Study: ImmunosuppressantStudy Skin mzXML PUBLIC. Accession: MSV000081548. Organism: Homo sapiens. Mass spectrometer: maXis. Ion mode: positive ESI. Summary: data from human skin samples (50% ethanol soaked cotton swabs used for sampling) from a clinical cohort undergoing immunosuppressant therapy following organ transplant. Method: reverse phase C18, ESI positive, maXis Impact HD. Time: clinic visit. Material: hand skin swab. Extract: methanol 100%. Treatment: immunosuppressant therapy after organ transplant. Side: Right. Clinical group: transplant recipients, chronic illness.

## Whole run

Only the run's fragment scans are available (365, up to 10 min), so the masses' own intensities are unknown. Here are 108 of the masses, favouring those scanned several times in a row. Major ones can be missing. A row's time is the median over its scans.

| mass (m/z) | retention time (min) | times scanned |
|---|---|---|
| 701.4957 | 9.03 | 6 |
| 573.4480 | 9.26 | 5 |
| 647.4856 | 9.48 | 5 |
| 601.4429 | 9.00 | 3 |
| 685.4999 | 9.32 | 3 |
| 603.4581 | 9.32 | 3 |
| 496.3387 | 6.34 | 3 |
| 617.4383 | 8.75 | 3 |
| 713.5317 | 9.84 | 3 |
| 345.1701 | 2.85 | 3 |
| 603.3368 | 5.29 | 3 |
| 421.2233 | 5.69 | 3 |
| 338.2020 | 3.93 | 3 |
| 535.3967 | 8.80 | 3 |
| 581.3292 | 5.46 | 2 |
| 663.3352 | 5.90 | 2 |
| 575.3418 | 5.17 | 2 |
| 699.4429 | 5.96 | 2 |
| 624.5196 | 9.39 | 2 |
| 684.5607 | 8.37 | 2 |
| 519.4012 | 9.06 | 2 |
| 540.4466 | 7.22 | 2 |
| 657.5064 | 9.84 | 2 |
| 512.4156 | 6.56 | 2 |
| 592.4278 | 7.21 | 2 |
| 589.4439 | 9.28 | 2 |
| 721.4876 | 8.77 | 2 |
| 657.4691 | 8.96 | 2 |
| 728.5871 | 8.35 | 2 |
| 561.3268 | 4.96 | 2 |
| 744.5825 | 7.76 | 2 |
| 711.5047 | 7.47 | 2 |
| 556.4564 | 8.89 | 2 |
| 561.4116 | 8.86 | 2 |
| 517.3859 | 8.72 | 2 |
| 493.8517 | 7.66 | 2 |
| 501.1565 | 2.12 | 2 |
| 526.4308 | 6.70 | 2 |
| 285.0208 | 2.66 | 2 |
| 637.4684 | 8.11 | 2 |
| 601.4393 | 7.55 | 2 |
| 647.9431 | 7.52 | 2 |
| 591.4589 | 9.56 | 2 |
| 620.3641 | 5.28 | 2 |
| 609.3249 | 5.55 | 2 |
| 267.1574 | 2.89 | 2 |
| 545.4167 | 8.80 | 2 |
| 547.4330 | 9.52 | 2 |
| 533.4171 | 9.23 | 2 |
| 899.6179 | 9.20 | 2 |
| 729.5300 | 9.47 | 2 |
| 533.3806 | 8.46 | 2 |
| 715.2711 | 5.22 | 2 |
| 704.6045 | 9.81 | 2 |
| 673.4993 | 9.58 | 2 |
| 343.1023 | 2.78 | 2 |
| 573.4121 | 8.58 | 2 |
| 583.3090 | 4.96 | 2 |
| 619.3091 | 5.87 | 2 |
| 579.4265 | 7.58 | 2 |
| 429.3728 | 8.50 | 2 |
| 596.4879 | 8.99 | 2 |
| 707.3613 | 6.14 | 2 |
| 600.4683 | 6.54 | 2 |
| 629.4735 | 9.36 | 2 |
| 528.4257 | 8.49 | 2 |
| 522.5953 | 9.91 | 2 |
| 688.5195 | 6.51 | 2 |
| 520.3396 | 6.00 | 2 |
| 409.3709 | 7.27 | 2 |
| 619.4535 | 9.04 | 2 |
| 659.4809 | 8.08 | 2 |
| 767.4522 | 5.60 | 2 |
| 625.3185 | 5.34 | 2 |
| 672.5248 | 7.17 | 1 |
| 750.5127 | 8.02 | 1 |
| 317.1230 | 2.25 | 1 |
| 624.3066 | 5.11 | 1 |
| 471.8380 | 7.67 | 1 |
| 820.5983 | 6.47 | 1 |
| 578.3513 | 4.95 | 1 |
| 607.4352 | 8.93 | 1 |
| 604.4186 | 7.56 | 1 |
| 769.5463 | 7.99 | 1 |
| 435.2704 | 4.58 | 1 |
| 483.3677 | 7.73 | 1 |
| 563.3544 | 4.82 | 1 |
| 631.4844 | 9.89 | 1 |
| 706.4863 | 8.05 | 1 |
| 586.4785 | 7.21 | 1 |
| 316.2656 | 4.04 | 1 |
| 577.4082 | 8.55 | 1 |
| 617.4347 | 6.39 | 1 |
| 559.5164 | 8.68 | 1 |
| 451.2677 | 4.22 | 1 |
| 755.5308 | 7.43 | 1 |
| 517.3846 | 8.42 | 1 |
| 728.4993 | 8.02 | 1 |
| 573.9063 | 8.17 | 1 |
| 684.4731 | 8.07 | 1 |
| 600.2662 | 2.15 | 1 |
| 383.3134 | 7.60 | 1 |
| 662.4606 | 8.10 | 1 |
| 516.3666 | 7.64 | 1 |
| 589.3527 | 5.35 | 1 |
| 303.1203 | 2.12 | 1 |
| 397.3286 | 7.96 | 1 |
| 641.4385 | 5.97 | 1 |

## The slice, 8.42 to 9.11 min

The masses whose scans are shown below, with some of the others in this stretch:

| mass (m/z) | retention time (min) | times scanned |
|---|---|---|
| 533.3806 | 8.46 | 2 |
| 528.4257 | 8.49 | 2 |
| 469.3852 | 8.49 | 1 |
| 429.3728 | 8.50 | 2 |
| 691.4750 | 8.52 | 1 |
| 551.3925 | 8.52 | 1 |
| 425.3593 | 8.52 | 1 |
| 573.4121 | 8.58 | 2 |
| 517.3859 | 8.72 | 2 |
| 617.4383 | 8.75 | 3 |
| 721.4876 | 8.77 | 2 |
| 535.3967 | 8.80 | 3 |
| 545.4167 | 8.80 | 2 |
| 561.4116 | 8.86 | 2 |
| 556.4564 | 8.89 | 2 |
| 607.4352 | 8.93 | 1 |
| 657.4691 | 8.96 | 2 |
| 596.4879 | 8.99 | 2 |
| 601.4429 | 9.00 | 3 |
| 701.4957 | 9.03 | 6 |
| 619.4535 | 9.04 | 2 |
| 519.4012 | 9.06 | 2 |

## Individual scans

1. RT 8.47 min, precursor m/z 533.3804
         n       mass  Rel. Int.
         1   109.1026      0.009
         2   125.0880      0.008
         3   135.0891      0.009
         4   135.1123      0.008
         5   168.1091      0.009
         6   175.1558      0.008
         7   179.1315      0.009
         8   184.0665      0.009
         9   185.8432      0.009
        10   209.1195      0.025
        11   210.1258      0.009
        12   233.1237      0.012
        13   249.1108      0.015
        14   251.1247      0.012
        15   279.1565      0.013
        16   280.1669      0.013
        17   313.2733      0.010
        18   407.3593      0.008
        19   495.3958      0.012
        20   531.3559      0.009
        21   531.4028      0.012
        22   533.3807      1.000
Tentative composition C30H54NaO6+. Another ion of the same compound would help confirm this.

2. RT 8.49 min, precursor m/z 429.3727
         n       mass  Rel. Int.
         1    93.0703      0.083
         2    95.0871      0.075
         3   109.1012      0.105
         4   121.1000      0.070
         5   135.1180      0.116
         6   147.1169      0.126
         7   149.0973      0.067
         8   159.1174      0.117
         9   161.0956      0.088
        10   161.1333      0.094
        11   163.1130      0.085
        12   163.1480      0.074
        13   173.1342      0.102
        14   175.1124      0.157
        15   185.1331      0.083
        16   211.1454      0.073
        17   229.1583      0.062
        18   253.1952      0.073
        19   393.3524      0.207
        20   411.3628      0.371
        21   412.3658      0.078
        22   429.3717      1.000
Likely formula C29H48O2 ([M+H]+, ion C29H49O2+). (p = 0.76). Class: Steroids and steroid derivatives.
Fragment ions:
- 93.0703: C7H9+
- 109.1012: C8H13+
- 147.1169: C11H15+
- 159.1174: C12H15+
- 161.0956: C11H13O+
- 161.1333: C12H17+
- 163.1480: C12H19+
- 175.1124: C12H15O+
- 185.1331: C14H17+
- 229.1583: C16H21O+
- 393.3524: C29H45+ loss of 2 H2O
- 411.3628: C29H47O+ loss of H2O
- 429.3717: C29H49O2+ precursor

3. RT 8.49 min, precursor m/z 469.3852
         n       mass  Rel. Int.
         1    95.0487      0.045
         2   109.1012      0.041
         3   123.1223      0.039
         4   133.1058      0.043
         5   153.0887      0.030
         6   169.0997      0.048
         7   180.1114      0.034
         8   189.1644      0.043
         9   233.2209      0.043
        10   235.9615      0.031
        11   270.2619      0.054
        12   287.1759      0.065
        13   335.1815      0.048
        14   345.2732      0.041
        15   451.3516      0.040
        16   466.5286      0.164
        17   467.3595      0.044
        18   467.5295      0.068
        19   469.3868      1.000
Tentative composition C26H54NaO5+. Another ion of the same compound would help confirm this.

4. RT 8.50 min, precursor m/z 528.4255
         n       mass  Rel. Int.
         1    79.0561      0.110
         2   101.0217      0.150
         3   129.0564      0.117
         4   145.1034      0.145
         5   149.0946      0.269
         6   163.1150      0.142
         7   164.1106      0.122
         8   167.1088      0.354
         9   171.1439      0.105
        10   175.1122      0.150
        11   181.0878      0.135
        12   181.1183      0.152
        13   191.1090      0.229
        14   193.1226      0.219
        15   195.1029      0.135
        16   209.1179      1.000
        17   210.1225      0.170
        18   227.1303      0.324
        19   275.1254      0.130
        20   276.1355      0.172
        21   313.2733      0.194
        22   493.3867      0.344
Tentative composition C30H58NO6+. (p = 0.58).
Fragment ions:
- 129.0564: C9H7N+•
- 175.1122: C12H15O+
- 181.0878: C13H11N+•
- 193.1226: C12H17O2+
- 195.1029: C11H15O3+
- 209.1179: C12H17O3+
- 227.1303: C15H17NO+•
- 313.2733: C19H37O3+
- 493.3867: C30H53O5+ loss of H2O + NH3

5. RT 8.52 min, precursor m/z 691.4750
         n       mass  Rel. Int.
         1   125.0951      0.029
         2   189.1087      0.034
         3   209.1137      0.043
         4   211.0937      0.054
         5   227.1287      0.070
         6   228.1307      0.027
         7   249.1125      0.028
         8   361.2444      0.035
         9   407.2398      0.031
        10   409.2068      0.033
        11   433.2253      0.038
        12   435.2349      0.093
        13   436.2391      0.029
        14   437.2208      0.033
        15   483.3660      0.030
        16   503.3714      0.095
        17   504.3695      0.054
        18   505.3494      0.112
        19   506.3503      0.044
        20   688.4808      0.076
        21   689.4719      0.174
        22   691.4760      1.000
Tentative composition C38H68NaO9+.

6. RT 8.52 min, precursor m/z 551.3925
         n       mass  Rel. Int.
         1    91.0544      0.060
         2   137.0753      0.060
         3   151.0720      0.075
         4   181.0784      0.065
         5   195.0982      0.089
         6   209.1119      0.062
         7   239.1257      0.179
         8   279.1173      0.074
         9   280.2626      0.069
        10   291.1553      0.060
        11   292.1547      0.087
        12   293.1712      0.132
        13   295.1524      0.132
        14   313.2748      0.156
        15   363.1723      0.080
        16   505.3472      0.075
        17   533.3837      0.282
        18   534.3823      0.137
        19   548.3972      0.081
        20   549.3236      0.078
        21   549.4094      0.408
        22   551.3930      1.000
Tentative composition C30H56NaO7+. Another ion of the same compound would help confirm this.

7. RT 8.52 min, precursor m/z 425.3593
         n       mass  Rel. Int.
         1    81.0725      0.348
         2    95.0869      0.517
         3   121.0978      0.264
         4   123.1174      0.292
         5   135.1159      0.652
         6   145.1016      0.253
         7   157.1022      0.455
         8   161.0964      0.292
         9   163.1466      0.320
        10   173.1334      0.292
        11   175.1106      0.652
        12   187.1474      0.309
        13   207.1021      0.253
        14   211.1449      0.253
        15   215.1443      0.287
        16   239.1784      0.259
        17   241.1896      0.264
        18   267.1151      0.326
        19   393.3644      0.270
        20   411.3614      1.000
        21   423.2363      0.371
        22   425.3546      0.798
Small ions: 173.1334 C13H17+, 157.1022 C12H13+, 145.1016 C11H13+, 123.1174 C9H15+. Formula: undetermined. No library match.

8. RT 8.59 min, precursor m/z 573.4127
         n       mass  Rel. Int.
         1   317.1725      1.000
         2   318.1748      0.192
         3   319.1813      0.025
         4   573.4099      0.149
Likely formula C33H58O6 ([M+Na]+, ion C33H58NaO6+). (p = 0.91).
Fragment ions:
- 317.1725: C17H26NaO4+
- 573.4099: C33H58NaO6+ precursor

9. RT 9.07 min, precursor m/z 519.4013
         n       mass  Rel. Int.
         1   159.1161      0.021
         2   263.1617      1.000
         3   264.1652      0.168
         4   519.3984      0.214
Likely formula C30H56O5 ([M+Na]+, ion C30H56NaO5+). (p = 0.99).
Fragment ions:
- 263.1617: C14H24NaO3+
- 519.3984: C30H56NaO5+ precursor

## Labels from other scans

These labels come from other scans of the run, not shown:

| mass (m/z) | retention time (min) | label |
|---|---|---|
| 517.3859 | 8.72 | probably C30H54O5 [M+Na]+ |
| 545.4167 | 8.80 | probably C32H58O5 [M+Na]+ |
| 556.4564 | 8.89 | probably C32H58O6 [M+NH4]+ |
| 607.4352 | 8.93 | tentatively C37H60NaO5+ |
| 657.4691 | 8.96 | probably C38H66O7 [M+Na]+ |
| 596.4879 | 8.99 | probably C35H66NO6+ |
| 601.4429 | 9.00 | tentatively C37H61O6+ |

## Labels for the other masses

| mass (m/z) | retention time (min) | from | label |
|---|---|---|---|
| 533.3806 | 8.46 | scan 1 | tentatively C30H54NaO6+ |
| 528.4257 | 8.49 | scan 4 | tentatively C30H58NO6+ |
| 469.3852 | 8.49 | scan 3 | tentatively C26H54NaO5+ |
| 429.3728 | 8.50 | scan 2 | probably C29H48O2 [M+H]+ |
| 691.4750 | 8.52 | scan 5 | tentatively C38H68NaO9+ |
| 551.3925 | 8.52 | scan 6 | tentatively C30H56NaO7+ |
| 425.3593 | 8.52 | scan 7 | no label |
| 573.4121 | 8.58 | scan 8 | probably C33H58O6 [M+Na]+ |
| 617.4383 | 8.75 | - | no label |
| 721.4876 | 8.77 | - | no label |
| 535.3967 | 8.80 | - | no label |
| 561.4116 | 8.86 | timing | probably [M+Na]+ of the molecule that gives 556.4564 (C32H58O6) |
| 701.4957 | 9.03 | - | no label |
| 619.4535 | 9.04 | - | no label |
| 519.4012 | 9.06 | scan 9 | probably C30H56O5 [M+Na]+ |

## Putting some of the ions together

- At 8.89 min, 2 masses probably come from one molecule, C32H58O6: 556.4564 [M+NH4]+ and 561.4116 [M+Na]+.